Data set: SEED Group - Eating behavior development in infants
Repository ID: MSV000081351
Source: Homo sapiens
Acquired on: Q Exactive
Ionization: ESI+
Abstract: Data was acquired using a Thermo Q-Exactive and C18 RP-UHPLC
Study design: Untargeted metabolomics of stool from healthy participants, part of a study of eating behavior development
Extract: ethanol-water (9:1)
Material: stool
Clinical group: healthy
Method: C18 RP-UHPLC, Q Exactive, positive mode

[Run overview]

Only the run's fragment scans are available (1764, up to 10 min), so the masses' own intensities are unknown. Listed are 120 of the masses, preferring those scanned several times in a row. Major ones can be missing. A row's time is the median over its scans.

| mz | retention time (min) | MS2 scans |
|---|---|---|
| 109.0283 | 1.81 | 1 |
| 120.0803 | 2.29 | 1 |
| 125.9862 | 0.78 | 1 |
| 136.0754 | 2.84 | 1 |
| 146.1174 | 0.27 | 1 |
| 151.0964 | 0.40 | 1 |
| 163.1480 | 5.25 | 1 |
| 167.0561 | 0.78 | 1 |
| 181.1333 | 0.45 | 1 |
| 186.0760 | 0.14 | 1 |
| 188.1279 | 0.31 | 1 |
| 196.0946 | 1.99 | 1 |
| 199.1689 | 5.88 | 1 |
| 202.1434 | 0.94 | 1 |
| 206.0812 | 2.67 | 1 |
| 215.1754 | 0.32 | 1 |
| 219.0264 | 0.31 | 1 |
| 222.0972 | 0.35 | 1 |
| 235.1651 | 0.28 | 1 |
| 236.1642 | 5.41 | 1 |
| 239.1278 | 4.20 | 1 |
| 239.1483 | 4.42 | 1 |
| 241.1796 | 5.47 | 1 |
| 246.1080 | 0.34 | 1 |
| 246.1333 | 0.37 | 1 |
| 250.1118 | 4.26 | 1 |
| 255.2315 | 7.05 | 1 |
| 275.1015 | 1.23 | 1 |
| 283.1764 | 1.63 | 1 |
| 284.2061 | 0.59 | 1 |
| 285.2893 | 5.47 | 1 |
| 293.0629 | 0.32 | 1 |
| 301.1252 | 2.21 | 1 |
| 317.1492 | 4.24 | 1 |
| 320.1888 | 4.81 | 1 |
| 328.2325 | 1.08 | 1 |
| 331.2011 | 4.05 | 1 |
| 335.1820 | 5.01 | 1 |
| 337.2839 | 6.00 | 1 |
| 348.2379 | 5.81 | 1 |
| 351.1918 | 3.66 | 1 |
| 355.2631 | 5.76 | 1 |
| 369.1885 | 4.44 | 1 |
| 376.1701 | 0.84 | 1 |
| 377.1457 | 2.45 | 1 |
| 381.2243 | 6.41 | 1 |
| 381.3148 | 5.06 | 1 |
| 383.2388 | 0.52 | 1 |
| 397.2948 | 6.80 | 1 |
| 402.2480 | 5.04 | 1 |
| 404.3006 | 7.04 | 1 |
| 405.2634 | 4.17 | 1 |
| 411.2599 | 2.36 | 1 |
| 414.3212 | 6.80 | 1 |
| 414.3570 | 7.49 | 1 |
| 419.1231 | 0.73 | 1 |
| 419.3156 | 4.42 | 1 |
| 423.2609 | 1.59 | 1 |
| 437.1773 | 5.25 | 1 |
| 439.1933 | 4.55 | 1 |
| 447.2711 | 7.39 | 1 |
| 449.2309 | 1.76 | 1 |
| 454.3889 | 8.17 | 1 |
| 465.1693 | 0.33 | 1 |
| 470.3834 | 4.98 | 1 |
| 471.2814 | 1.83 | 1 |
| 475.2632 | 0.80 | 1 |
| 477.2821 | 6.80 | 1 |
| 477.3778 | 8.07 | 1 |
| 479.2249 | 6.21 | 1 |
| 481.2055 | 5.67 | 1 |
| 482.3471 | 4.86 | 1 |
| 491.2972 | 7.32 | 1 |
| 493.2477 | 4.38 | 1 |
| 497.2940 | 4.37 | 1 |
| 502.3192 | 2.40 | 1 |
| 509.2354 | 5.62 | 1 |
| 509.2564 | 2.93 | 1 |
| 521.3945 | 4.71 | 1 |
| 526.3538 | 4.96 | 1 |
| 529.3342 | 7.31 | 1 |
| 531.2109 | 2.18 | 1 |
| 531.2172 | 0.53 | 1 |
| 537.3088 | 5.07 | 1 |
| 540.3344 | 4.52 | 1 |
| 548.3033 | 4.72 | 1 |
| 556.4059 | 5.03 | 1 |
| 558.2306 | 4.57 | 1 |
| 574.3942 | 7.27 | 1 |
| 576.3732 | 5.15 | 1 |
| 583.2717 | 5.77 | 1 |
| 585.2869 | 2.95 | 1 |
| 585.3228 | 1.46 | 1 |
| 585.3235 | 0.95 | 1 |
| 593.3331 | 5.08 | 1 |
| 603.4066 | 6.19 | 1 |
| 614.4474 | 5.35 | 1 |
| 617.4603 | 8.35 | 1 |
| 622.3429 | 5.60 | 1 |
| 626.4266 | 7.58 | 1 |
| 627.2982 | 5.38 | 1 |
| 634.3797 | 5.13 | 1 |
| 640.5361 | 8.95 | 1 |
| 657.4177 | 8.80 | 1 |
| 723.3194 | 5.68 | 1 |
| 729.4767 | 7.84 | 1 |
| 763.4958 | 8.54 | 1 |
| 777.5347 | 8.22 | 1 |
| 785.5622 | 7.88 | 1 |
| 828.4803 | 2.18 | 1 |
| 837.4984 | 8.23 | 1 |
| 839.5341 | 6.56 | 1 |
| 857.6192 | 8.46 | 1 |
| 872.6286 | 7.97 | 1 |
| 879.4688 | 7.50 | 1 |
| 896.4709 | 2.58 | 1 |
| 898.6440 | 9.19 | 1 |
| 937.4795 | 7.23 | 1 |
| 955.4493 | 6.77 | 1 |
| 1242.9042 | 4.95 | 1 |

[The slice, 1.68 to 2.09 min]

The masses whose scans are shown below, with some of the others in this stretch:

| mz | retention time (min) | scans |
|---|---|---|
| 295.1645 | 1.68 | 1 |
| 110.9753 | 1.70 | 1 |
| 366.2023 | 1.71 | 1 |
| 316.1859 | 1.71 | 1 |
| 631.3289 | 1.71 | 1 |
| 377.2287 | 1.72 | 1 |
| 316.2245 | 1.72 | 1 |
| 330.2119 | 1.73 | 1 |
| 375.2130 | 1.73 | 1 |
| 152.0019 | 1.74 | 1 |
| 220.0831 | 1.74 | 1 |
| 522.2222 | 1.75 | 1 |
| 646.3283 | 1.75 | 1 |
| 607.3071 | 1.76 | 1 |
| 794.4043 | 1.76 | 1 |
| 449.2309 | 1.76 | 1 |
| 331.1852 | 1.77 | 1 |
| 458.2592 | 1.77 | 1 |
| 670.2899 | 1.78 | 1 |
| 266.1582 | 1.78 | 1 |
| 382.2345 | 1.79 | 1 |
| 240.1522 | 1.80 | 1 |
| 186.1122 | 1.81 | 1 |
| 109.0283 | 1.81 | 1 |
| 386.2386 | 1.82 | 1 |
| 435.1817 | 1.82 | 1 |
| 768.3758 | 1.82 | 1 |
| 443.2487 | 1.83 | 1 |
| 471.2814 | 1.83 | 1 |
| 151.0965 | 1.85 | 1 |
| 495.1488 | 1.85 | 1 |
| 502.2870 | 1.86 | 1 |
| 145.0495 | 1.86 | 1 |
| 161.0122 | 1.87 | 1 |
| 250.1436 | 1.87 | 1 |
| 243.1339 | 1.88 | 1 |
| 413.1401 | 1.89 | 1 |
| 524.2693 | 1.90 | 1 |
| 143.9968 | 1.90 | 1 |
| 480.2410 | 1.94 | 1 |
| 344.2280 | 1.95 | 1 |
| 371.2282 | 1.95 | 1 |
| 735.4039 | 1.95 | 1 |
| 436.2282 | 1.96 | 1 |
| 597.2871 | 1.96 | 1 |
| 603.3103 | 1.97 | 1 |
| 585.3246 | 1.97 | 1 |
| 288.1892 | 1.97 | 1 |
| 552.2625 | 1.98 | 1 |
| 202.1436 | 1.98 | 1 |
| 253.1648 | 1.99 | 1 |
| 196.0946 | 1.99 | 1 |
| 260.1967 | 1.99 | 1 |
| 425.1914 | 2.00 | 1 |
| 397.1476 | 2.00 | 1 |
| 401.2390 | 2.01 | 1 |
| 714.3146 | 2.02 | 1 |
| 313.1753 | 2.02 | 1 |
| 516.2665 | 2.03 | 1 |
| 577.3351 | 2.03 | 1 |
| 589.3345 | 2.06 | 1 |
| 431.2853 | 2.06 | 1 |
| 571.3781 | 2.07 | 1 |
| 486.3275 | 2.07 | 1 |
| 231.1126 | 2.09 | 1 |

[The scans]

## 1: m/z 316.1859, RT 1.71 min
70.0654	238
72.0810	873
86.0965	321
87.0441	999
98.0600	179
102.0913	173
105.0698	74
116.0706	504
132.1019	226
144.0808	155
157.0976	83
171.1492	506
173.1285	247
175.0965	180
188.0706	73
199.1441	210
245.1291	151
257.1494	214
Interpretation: Ion C14H26N3O5+, likely [M+H]+ of C14H25N3O5; structure open. Estimated probability 0.72.
Assigned peaks: 70.0654 C4H8N+; 72.0810 C4H10N+; 86.0965 C5H12N+; 87.0441 C4H7O2+; 98.0600 C5H8NO+; 102.0913 C5H12NO+; 105.0698 C8H9+; 116.0706 C5H10NO2+; 132.1019 C6H14NO2+; 144.0808 C10H10N+; 157.0976 C7H13N2O2+; 171.1492 C9H19N2O+; 173.1285 C8H17N2O2+; 175.0965 C8H15O4+; 188.0706 C11H10NO2+; 199.1441 C10H19N2O2+; 245.1291 C14H17N2O2+; 257.1494 C12H21N2O4+ (loss of C2H5NO)

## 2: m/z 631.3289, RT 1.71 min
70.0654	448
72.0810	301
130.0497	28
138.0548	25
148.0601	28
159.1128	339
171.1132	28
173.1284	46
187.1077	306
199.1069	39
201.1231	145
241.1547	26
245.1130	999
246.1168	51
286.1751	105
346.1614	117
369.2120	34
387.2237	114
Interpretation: Ion C27H47N6O11+, likely [M+H]+ of C27H46N6O11; structure open. Estimated probability 0.99.
Assigned peaks: 70.0654 C4H8N+; 72.0810 C4H10N+; 159.1128 C7H15N2O2+; 173.1284 C8H17N2O2+; 187.1077 C8H15N2O3+; 201.1231 C9H17N2O3+; 245.1130 C10H17N2O5+; 286.1751 C13H24N3O4+; 346.1614 C14H24N3O7+

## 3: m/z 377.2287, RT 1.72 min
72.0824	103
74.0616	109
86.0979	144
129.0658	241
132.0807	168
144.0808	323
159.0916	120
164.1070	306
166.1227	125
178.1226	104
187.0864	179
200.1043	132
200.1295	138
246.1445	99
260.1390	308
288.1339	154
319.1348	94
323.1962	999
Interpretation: Ion C17H33N2O7+, likely [M+H]+ of C17H32N2O7; structure open. A better scan would help confirm this. Estimated probability 0.74.
Assigned peaks: 129.0658 C5H9N2O2+; 132.0807 C9H10N+; 144.0808 C10H10N+; 159.0916 C10H11N2+; 164.1070 C10H14NO+; 166.1227 C10H16NO+; 178.1226 C11H16NO+; 187.0864 C11H11N2O+; 323.1962 C17H27N2O4+ (loss of 3 H2O)

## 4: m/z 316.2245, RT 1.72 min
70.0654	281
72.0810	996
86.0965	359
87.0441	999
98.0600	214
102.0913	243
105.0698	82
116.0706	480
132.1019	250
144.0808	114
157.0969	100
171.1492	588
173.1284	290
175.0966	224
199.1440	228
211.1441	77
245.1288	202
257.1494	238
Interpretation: Ion C15H30N3O4+, likely [M+H]+ of C15H29N3O4; structure open. Estimated probability 0.94.
Assigned peaks: 70.0654 C4H8N+; 72.0810 C4H10N+; 86.0965 C5H12N+; 87.0441 C4H7O2+; 98.0600 C5H8NO+; 102.0913 C5H12NO+; 105.0698 C8H9+; 116.0706 C5H10NO2+; 132.1019 C6H14NO2+; 144.0808 C10H10N+; 157.0969 C7H13N2O2+; 171.1492 C9H19N2O+; 173.1284 C8H17N2O2+; 175.0966 C8H15O4+; 199.1440 C10H19N2O2+; 211.1441 C11H19N2O2+; 257.1494 C12H21N2O4+ (loss of C3H9N)
Chance of each structure for C15H29N3O4 [M+H]+: CC(C)C(N)C(=O)NC(C(=O)NC(C(=O)O)C(C)C)C(C)C 0.10; other 0.90

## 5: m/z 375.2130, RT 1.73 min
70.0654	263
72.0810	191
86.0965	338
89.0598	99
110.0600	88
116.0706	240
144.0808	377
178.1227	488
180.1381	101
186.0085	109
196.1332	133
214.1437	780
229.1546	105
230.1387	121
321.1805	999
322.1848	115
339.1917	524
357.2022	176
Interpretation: Ion C17H31N2O7+, likely [M+H]+ of C17H30N2O7; structure open. Estimated probability 0.95. Likely class: Carboxylic acids and derivatives.
Assigned peaks: 70.0654 C4H8N+; 72.0810 C4H10N+; 86.0965 C5H12N+; 89.0598 C4H9O2+; 110.0600 C6H8NO+; 116.0706 C5H10NO2+; 144.0808 C10H10N+; 178.1227 C11H16NO+; 180.1381 C11H18NO+; 196.1332 C11H18NO2+; 214.1437 C11H20NO3+; 229.1546 C11H21N2O3+; 230.1387 C11H20NO4+; 321.1805 C17H25N2O4+ (loss of 3 H2O); 339.1917 C17H27N2O5+ (loss of 2 H2O); 357.2022 C17H29N2O6+ (loss of H2O)

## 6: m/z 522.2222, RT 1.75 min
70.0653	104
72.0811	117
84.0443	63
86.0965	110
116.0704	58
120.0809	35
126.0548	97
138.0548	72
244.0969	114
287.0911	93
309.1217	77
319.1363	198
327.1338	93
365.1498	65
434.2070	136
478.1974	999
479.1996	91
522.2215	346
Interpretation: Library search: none. Ranked ion formulas (unconfirmed): C28H32N3O7+, score 0.09. Low-mass fragments fit 138.0548 C7H8NO2+, 126.0548 C6H8NO2+, 116.0704 C5H10NO2+, 86.0965 C5H12N+, 84.0443 C4H6NO+, 72.0811 C4H10N+, 70.0653 C4H8N+.

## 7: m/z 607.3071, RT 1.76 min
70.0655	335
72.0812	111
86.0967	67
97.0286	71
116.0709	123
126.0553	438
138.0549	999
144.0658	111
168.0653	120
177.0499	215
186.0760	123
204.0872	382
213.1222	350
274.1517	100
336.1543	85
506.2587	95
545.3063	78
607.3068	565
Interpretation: Tentative composition C26H44N6NaO9+. Another ion of the same compound would help confirm this. Estimated probability 0.64.
Assigned peaks: 70.0655 C4H8N+; 72.0812 C4H10N+; 86.0967 C5H12N+; 97.0286 C5H5O2+; 116.0709 C5H10NO2+; 126.0553 C6H8NO2+; 138.0549 C7H8NO2+; 144.0658 C6H10NO3+; 168.0653 C8H10NO3+; 186.0760 C8H12NO4+; 213.1222 C8H15N5O2+•; 545.3063 C25H42N6NaO6+ (loss of CH2O3); 607.3068 C26H44N6NaO9+ precursor

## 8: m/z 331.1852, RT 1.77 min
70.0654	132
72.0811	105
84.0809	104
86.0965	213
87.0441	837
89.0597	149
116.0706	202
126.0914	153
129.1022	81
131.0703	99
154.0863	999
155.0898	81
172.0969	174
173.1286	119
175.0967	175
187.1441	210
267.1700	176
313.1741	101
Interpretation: Tentative composition C15H27N2O6+. Another ion of the same compound would help confirm this. Estimated probability 0.68.
Assigned peaks: 70.0654 C4H8N+; 72.0811 C4H10N+; 84.0809 C5H10N+; 86.0965 C5H12N+; 87.0441 C4H7O2+; 89.0597 C4H9O2+; 116.0706 C5H10NO2+; 126.0914 C7H12NO+; 129.1022 C6H13N2O+; 131.0703 C6H11O3+; 154.0863 C8H12NO2+; 172.0969 C8H14NO3+; 173.1286 C8H17N2O2+; 175.0967 C8H15O4+; 187.1441 C9H19N2O2+; 267.1700 C14H23N2O3+ (loss of CH2O2 + H2O)

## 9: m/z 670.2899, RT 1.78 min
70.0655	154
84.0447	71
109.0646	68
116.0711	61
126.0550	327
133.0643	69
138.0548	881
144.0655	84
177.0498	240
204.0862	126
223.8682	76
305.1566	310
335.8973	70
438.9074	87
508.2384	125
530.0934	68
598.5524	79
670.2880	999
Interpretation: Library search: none. No confident formula. Neutral losses: C6H10O5 to 508.2384. Low-mass fragments fit 144.0655 C6H10NO3+, 138.0548 C7H8NO2+, 126.0550 C6H8NO2+, 116.0711 C5H10NO2+, 109.0646 C7H9O+, 84.0447 C4H6NO+, 70.0655 C4H8N+.

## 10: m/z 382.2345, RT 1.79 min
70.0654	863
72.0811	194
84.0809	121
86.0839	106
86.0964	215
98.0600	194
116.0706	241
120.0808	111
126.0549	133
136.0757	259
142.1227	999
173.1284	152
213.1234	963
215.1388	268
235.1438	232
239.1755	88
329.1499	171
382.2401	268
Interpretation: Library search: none. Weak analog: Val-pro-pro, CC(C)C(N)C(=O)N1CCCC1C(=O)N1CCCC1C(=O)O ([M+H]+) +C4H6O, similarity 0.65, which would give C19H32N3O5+. Ranked ion formulas (unconfirmed): C19H32N3O5+, score 0.09. Low-mass fragments fit 173.1284 C8H17N2O2+, 142.1227 C8H16NO+, 136.0757 C8H10NO+, 126.0549 C6H8NO2+, 120.0808 C8H10N+, 116.0706 C5H10NO2+, 98.0600 C5H8NO+, 86.0964 C5H12N+, 84.0809 C5H10N+, 72.0811 C4H10N+, 70.0654 C4H8N+.

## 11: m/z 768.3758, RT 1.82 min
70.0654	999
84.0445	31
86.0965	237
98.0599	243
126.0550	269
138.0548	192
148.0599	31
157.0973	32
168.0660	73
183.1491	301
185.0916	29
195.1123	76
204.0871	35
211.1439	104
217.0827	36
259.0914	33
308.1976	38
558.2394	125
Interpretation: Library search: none. No confident formula. Low-mass fragments fit 168.0660 C8H10NO3+, 138.0548 C7H8NO2+, 126.0550 C6H8NO2+, 98.0599 C5H8NO+, 86.0965 C5H12N+, 70.0654 C4H8N+.

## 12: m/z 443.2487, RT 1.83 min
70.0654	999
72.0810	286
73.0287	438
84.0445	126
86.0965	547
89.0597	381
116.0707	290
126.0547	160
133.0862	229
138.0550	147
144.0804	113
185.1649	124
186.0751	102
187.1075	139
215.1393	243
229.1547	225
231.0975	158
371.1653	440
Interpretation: Ion C20H35N4O7+, likely [M+H]+ of C20H34N4O7; structure open. Estimated probability 0.95. Likely class: Polypeptides.
Assigned peaks: 70.0654 C4H8N+; 72.0810 C4H10N+; 73.0287 C3H5O2+; 84.0445 C4H6NO+; 86.0965 C5H12N+; 89.0597 C4H9O2+; 116.0707 C5H10NO2+; 126.0547 C6H8NO2+; 138.0550 C7H8NO2+; 144.0804 C10H10N+; 185.1649 C10H21N2O+; 187.1075 C8H15N2O3+; 215.1393 C10H19N2O3+; 229.1547 C11H21N2O3+; 231.0975 C9H15N2O5+

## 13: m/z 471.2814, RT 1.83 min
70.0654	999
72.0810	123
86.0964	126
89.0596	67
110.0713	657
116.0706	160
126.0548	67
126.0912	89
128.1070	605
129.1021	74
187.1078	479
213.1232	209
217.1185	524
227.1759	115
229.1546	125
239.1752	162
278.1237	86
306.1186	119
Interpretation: Tentative composition C22H39N4O7+. Estimated probability 0.59.
Assigned peaks: 70.0654 C4H8N+; 72.0810 C4H10N+; 86.0964 C5H12N+; 89.0596 C4H9O2+; 110.0713 C5H8N3+; 116.0706 C5H10NO2+; 126.0548 C6H8NO2+; 126.0912 C7H12NO+; 128.1070 C7H14NO+; 129.1021 C6H13N2O+; 187.1078 C8H15N2O3+; 213.1232 C10H17N2O3+; 217.1185 C9H17N2O4+; 227.1759 C12H23N2O2+; 229.1546 C11H21N2O3+; 239.1752 C13H23N2O2+; 278.1237 C11H20NO7+

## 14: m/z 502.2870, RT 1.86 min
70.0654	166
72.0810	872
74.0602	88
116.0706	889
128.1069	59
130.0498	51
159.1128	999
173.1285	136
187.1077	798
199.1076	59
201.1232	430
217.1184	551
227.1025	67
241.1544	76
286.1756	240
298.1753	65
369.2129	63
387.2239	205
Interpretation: [M+H]+ of C22H39N5O8; a weak lead is CC(C)C(NC(=O)C(N)CO)C(=O)NC(C(=O)NC(C(=O)N1CCCC1C(=O)O)C(C)O)C(C)C or something close to it. Estimated probability 0.51. Likely class: Carboxylic acids and derivatives.
Assigned peaks: 70.0654 C4H8N+; 72.0810 C4H10N+; 74.0602 C3H8NO+; 116.0706 C5H10NO2+; 128.1069 C7H14NO+; 130.0498 C5H8NO3+; 159.1128 C7H15N2O2+; 173.1285 C8H17N2O2+; 187.1077 C8H15N2O3+; 199.1076 C9H15N2O3+; 201.1232 C9H17N2O3+; 217.1184 C9H17N2O4+; 227.1025 C10H15N2O4+; 241.1544 C12H21N2O3+; 286.1756 C13H24N3O4+; 298.1753 C14H24N3O4+; 369.2129 C17H29N4O5+; 387.2239 C17H31N4O6+
Chance of each structure for C22H39N5O8 [M+H]+: CC(C)C(NC(=O)C(N)CO)C(=O)NC(C(=O)NC(C(=O)N1CCCC1C(=O)O)C(C)O)C(C)C 0.16; other 0.84

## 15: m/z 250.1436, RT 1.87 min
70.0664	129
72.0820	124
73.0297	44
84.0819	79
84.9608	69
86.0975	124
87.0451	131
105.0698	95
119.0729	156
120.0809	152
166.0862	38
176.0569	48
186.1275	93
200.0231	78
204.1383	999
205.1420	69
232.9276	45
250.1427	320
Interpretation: The ion is C14H20NO3+. Estimated probability 0.99.
Assigned peaks: 105.0698 C8H9+; 119.0729 C8H9N+•; 120.0809 C8H10N+; 186.1275 C13H16N+ (loss of CH2O2 + H2O); 204.1383 C13H18NO+ (loss of CH2O2); 250.1427 C14H20NO3+ precursor

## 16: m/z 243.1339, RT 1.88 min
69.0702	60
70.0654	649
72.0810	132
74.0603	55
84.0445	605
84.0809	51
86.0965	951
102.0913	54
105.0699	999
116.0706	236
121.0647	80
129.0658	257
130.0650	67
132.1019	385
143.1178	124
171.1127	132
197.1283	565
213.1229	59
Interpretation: The ion is C11H19N2O4+. Estimated probability 1.00. Likely class: Carboxylic acids and derivatives.
Assigned peaks: 69.0702 C5H9+; 70.0654 C4H8N+; 72.0810 C4H10N+; 74.0603 C3H8NO+; 84.0445 C4H6NO+; 84.0809 C5H10N+; 86.0965 C5H12N+; 102.0913 C5H12NO+; 105.0699 C8H9+; 116.0706 C5H10NO2+; 121.0647 C8H9O+; 129.0658 C5H9N2O2+; 130.0650 C9H8N+; 132.1019 C6H14NO2+; 143.1178 C7H15N2O+; 171.1127 C8H15N2O2+ (loss of C3H4O2); 197.1283 C10H17N2O2+ (loss of CH2O2); 213.1229 C10H17N2O3+ (loss of CH2O)

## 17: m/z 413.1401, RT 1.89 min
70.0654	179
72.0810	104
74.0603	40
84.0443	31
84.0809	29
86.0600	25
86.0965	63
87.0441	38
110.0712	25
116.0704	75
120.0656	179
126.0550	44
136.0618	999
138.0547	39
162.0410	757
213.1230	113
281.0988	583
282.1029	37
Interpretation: C15H20N6O8, [M+H]+: N6-Threonylcarbamoyladenosine or an isomer (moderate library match). CC(O)C(NC(=O)Nc1ncnc2c1ncn2C1OC(CO)C(O)C1O)C(=O)O. (Nucleosides, nucleotides, and analogues / Purine nucleosides).
Assigned peaks: 74.0603 C3H8NO+; 120.0656 C4H10NO3+; 136.0618 C5H6N5+; 162.0410 C6H4N5O+; 281.0988 C10H13N6O4+

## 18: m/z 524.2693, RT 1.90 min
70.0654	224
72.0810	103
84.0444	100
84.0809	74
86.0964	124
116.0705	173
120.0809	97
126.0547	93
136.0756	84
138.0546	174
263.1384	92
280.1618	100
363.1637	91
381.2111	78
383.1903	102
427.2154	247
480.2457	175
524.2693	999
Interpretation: Elutes with scan 14, and together they fit one molecule, C22H39N5O8, as [M+H]+ there and [M+Na]+ here. So this ion is probably C22H39N5NaO8+.
Assigned peaks: 70.0654 C4H8N+; 72.0810 C4H10N+; 84.0444 C4H6NO+; 84.0809 C5H10N+; 86.0964 C5H12N+; 116.0705 C5H10NO2+; 120.0809 C8H10N+; 126.0547 C6H8NO2+; 136.0756 C8H10NO+; 138.0546 C7H8NO2+; 263.1384 C14H19N2O3+; 280.1618 C9H22N5O5+; 363.1637 C15H24N4NaO5+; 381.2111 C16H30N4NaO5+; 383.1903 C15H28N4NaO6+; 427.2154 C17H32N4NaO7+ (loss of C5H7NO); 524.2693 C22H39N5NaO8+ precursor

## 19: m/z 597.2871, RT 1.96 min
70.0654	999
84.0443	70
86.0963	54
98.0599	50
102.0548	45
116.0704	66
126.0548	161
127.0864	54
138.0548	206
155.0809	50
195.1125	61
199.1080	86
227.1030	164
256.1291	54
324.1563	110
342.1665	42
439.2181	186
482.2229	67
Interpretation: Ion C26H41N6O10+, likely [M+H]+ of C26H40N6O10; structure open. Estimated probability 0.97. Likely class: Polypeptides.
Assigned peaks: 70.0654 C4H8N+; 84.0443 C4H6NO+; 86.0963 C5H12N+; 98.0599 C5H8NO+; 102.0548 C4H8NO2+; 116.0704 C5H10NO2+; 126.0548 C6H8NO2+; 127.0864 C6H11N2O+; 138.0548 C7H8NO2+; 155.0809 C7H11N2O2+; 195.1125 C10H15N2O2+; 199.1080 C9H15N2O3+; 256.1291 C11H18N3O4+; 324.1563 C15H22N3O5+; 342.1665 C15H24N3O6+; 439.2181 C20H31N4O7+; 482.2229 C21H32N5O8+

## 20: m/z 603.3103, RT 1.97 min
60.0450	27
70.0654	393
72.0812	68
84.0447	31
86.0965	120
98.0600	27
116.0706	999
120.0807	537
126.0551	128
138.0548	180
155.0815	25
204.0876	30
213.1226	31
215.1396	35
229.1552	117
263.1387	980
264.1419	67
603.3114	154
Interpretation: Ion C27H44N6NaO8+, likely [M+Na]+ of C27H44N6O8; structure open. Estimated probability 0.82. Likely class: Polypeptides. Another ion of the same compound would help confirm this.
Assigned peaks: 70.0654 C4H8N+; 72.0812 C4H10N+; 86.0965 C5H12N+; 116.0706 C5H10NO2+; 120.0807 C8H10N+; 126.0551 C6H8NO2+; 138.0548 C7H8NO2+; 263.1387 C14H19N2O3+; 603.3114 C27H44N6NaO8+ precursor

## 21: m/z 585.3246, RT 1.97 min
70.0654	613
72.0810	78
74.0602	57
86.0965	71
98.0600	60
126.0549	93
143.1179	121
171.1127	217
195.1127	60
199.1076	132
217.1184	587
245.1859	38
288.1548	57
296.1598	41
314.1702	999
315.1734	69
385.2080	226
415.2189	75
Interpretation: Ion C26H45N6O9+, likely [M+H]+ of C26H44N6O9; structure open. Estimated probability 0.99. Likely class: Polypeptides.
Assigned peaks: 70.0654 C4H8N+; 72.0810 C4H10N+; 74.0602 C3H8NO+; 86.0965 C5H12N+; 98.0600 C5H8NO+; 126.0549 C6H8NO2+; 143.1179 C7H15N2O+; 171.1127 C8H15N2O2+; 195.1127 C10H15N2O2+; 199.1076 C9H15N2O3+; 217.1184 C9H17N2O4+; 288.1548 C12H22N3O5+; 296.1598 C14H22N3O4+; 314.1702 C14H24N3O5+; 385.2080 C17H29N4O6+; 415.2189 C18H31N4O7+

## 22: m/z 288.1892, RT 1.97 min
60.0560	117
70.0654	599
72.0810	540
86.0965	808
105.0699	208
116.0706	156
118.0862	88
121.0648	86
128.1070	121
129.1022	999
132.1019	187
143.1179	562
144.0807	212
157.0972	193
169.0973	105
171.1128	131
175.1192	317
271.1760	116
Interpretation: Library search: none. No confident formula. Low-mass fragments fit 132.1019 C6H14NO2+, 118.0862 C5H12NO2+, 86.0965 C5H12N+, 72.0810 C4H10N+, 70.0654 C4H8N+.

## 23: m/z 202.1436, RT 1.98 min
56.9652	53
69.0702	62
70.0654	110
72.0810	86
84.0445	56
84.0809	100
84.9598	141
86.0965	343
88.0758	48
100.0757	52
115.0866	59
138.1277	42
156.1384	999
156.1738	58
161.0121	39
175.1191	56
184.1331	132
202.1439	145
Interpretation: Ion C10H20NO3+, likely [M+H]+ of C10H19NO3; structure open. Estimated probability 0.96. Likely class: Carboxylic acids and derivatives.
Assigned peaks: 69.0702 C5H9+; 70.0654 C4H8N+; 72.0810 C4H10N+; 84.0445 C4H6NO+; 84.0809 C5H10N+; 86.0965 C5H12N+; 88.0758 C4H10NO+; 100.0757 C5H10NO+; 138.1277 C9H16N+ (loss of CH2O2 + H2O); 156.1384 C9H18NO+ (loss of CH2O2); 184.1331 C10H18NO2+ (loss of H2O); 202.1439 C10H20NO3+ precursor

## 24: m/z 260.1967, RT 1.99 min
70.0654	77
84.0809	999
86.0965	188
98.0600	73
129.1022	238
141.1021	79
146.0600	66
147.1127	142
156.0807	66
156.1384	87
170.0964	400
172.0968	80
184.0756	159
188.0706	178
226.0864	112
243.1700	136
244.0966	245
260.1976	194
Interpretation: [M+H]+ of C12H25N3O3; probably H-Lys-Leu-OH, CC(C)CC(NC(=O)C(N)CCCCN)C(=O)O or a near isomer. Estimated probability 0.70. Likely class: Carboxylic acids and derivatives.
Assigned peaks: 70.0654 C4H8N+; 84.0809 C5H10N+; 86.0965 C5H12N+; 98.0600 C5H8NO+; 129.1022 C6H13N2O+; 141.1021 C7H13N2O+; 147.1127 C6H15N2O2+; 156.1384 C9H18NO+; 172.0968 C8H14NO3+ (loss of C4H12N2); 243.1700 C12H23N2O3+ (loss of NH3); 260.1976 C12H26N3O3+ precursor

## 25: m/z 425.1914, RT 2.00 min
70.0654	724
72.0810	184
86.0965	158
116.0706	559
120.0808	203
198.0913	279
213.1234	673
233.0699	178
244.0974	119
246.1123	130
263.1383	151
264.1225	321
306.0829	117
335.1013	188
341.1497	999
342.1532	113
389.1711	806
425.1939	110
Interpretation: Ion C20H29N2O8+, likely [M+H]+ of C20H28N2O8; structure open. Estimated probability 0.98. Likely class: Carboxylic acids and derivatives.
Assigned peaks: 70.0654 C4H8N+; 72.0810 C4H10N+; 86.0965 C5H12N+; 116.0706 C5H10NO2+; 120.0808 C8H10N+; 198.0913 C13H12NO+; 213.1234 C10H17N2O3+; 233.0699 C15H9N2O+; 244.0974 C14H14NO3+; 246.1123 C14H16NO3+; 263.1383 C14H19N2O3+; 264.1225 C14H18NO4+; 335.1013 C16H17NO7+•; 341.1497 C19H21N2O4+; 389.1711 C20H25N2O6+ (loss of 2 H2O); 425.1939 C20H29N2O8+ precursor
Chance of each structure for C20H28N2O8 [M+H]+: O=C(CNC(Cc1ccccc1)C(=O)N1CCCC1C(=O)O)C(O)C(O)C(O)CO (in silico) 0.09; O=C(O)C1CCCN1C(=O)C(Cc1ccccc1)NCC1(O)OC(CO)C(O)C1O (in silico) 0.03; other 0.88

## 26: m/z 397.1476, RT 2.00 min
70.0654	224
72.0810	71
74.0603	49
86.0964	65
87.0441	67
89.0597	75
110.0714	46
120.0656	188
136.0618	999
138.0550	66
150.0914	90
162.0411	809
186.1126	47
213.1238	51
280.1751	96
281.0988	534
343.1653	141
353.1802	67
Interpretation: Ion C15H21N6O7+, likely [M+H]+ of C15H20N6O7; structure open. Estimated probability 0.97. Likely class: Purine nucleosides.
Assigned peaks: 70.0654 C4H8N+; 72.0810 C4H10N+; 74.0603 C3H8NO+; 86.0964 C5H12N+; 87.0441 C4H7O2+; 89.0597 C4H9O2+; 110.0714 C5H8N3+; 120.0656 C4H10NO3+; 136.0618 C5H6N5+; 138.0550 C7H8NO2+; 150.0914 C9H12NO+; 162.0411 C6H4N5O+; 186.1126 C9H16NO3+; 213.1238 C10H17N2O3+; 281.0988 C10H13N6O4+
Chance of each structure for C15H20N6O7 [M+H]+: CC(O)C(NC(=O)Nc1ncnc2c1ncn2C1CC(O)C(CO)O1)C(=O)O (in silico) 0.22; other 0.78

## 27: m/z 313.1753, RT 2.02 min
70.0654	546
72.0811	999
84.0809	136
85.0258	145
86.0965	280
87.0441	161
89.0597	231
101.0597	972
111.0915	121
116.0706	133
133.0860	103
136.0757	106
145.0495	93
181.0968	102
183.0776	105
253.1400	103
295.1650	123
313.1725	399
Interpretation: Tentative composition C15H25N2O5+. Estimated probability 0.57.
Assigned peaks: 70.0654 C4H8N+; 72.0811 C4H10N+; 84.0809 C5H10N+; 86.0965 C5H12N+; 87.0441 C4H7O2+; 89.0597 C4H9O2+; 101.0597 C5H9O2+; 111.0915 C6H11N2+; 116.0706 C5H10NO2+; 136.0757 C8H10NO+; 145.0495 C6H9O4+; 181.0968 C9H13N2O2+; 295.1650 C15H23N2O4+ (loss of H2O); 313.1725 C15H25N2O5+ precursor

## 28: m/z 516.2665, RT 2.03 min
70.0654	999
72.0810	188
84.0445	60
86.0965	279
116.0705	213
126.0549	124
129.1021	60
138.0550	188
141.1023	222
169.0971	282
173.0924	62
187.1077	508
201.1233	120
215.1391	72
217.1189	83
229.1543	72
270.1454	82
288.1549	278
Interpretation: Ion C22H38N5O9+, likely [M+H]+ of C22H37N5O9; structure open. Estimated probability 0.94. Likely class: Polypeptides.
Assigned peaks: 70.0654 C4H8N+; 72.0810 C4H10N+; 84.0445 C4H6NO+; 86.0965 C5H12N+; 116.0705 C5H10NO2+; 126.0549 C6H8NO2+; 129.1021 C6H13N2O+; 138.0550 C7H8NO2+; 141.1023 C7H13N2O+; 169.0971 C8H13N2O2+; 173.0924 C7H13N2O3+; 187.1077 C8H15N2O3+; 201.1233 C9H17N2O3+; 215.1391 C10H19N2O3+; 217.1189 C9H17N2O4+; 229.1543 C11H21N2O3+; 270.1454 C12H20N3O4+; 288.1549 C12H22N3O5+
Chance of each structure for C22H37N5O9 [M+H]+: CC(C)CC(NC(=O)C(N)CC(=O)O)C(=O)N1CCCC1C(=O)NC(C)C(=O)NC(C(=O)O)C(C)O (in silico) 0.06; CCC(C)C(NC(=O)C(N)CC(=O)O)C(=O)N1CCCC1C(=O)NC(C)C(=O)NC(C(=O)O)C(C)O (in silico) 0.05; other 0.89

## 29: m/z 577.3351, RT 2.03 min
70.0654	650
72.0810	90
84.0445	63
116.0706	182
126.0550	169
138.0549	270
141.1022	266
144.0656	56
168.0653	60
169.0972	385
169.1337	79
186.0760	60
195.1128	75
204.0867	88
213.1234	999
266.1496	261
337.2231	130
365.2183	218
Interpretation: Ion C28H45N6O7+, likely [M+H]+ of C28H44N6O7; structure open. Estimated probability 0.95. Likely class: Polypeptides.
Assigned peaks: 70.0654 C4H8N+; 72.0810 C4H10N+; 84.0445 C4H6NO+; 116.0706 C5H10NO2+; 126.0550 C6H8NO2+; 138.0549 C7H8NO2+; 141.1022 C7H13N2O+; 144.0656 C6H10NO3+; 168.0653 C8H10NO3+; 169.0972 C8H13N2O2+; 169.1337 C9H17N2O+; 186.0760 C8H12NO4+; 195.1128 C10H15N2O2+; 204.0867 C8H14NO5+; 213.1234 C10H17N2O3+; 266.1496 C13H20N3O3+; 365.2183 C18H29N4O4+
Chance of each structure for C28H44N6O7 [M+H]+: CC(N)C(=O)N1CCCC1C(=O)N1CCCC1C(=O)NC(C(=O)N1CCCC1C(=O)N1CCCC1C(=O)O)C(C)C (in silico) 0.19; other 0.81

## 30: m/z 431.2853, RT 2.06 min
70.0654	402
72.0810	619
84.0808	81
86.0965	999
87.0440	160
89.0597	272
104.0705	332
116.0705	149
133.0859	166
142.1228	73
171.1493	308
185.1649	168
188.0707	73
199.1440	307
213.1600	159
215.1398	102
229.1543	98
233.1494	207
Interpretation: Ion C20H39N4O6+, likely [M+H]+ of C20H38N4O6; structure open. Estimated probability 0.96.
Assigned peaks: 70.0654 C4H8N+; 72.0810 C4H10N+; 84.0808 C5H10N+; 86.0965 C5H12N+; 87.0440 C4H7O2+; 89.0597 C4H9O2+; 104.0705 C4H10NO2+; 116.0705 C5H10NO2+; 142.1228 C8H16NO+; 171.1493 C9H19N2O+; 185.1649 C10H21N2O+; 188.0707 C11H10NO2+; 199.1440 C10H19N2O2+; 213.1600 C11H21N2O2+; 215.1398 C10H19N2O3+; 229.1543 C11H21N2O3+; 233.1494 C10H21N2O4+

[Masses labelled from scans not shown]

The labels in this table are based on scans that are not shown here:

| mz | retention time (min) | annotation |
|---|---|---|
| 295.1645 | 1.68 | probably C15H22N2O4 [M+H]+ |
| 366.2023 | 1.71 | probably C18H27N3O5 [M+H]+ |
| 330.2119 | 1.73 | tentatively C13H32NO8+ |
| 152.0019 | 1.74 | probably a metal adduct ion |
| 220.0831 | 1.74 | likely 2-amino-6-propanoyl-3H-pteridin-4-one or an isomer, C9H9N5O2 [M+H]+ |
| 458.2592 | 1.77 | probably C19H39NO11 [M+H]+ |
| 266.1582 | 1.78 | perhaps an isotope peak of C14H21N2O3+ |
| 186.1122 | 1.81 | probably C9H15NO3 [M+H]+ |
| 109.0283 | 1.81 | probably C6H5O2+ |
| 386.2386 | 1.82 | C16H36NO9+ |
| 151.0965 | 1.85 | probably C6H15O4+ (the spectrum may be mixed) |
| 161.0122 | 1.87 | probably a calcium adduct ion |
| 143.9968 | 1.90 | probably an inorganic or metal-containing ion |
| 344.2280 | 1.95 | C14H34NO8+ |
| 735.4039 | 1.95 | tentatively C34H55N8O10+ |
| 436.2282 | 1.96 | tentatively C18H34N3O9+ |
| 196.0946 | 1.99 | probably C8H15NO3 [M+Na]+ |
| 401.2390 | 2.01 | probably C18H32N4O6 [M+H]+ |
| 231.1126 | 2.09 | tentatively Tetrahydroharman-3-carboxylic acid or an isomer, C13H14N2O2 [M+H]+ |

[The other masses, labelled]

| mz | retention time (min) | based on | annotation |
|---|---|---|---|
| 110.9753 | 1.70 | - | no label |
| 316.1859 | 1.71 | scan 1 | probably C14H25N3O5 [M+H]+ |
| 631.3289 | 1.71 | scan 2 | probably C27H46N6O11 [M+H]+ |
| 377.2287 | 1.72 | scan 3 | probably C17H32N2O7 [M+H]+ |
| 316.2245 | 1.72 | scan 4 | probably C15H29N3O4 [M+H]+ |
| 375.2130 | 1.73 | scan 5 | probably C17H30N2O7 [M+H]+ |
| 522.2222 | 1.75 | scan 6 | no label |
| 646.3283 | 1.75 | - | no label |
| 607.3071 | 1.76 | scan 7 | tentatively C26H44N6NaO9+ |
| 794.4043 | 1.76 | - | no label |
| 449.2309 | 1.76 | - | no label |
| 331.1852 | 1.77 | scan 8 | tentatively C15H27N2O6+ |
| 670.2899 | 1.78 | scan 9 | no label |
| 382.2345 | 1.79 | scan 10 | no label |
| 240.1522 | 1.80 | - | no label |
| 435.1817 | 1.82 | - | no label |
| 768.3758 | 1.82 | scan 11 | no label |
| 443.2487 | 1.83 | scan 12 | probably C20H34N4O7 [M+H]+ |
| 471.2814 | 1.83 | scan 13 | tentatively C22H39N4O7+ |
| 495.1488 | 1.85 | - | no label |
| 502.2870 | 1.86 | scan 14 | tentatively CC(C)C(NC(=O)C(N)CO)C(=O)NC(C(=O)NC(C(=O)N1CCCC1C(=O)O)C(C)O)C(C)C or an isomer, C22H39N5O8 [M+H]+ |
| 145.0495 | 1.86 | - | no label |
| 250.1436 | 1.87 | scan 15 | C14H20NO3+ |
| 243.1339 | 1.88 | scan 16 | C11H19N2O4+ |
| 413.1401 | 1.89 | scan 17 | tentatively N6-Threonylcarbamoyladenosine or an isomer, C15H20N6O8 [M+H]+ |
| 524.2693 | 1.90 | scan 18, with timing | probably [M+Na]+ of the molecule that gives 502.2870 (C22H39N5O8) |
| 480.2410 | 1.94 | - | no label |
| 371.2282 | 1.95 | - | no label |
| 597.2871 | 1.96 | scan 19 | probably C26H40N6O10 [M+H]+ |
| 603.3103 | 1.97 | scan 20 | probably C27H44N6O8 [M+Na]+ |
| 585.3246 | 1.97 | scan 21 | probably C26H44N6O9 [M+H]+ |
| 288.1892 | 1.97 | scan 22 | no label |
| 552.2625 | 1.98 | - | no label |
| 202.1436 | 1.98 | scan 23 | probably C10H19NO3 [M+H]+ |
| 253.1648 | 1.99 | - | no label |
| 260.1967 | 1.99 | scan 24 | likely H-Lys-Leu-OH or an isomer, C12H25N3O3 [M+H]+ |
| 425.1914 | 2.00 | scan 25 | probably C20H28N2O8 [M+H]+ |
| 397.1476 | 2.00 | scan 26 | probably C15H20N6O7 [M+H]+ |
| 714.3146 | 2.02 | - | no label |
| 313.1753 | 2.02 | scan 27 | tentatively C15H25N2O5+ |
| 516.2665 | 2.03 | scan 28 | probably C22H37N5O9 [M+H]+ |
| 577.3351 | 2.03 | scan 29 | probably C28H44N6O7 [M+H]+ |
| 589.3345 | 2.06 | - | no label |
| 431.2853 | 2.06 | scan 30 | probably C20H38N4O6 [M+H]+ |
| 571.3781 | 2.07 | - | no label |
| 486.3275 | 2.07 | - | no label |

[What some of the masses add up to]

- At 1.86 min, 2 masses probably come from one molecule, tentatively CC(C)C(NC(=O)C(N)CO)C(=O)NC(C(=O)NC(C(=O)N1CCCC1C(=O)O)C(C)O)C(C)C or an isomer (C22H39N5O8): 502.2870 [M+H]+ and 524.2693 [M+Na]+.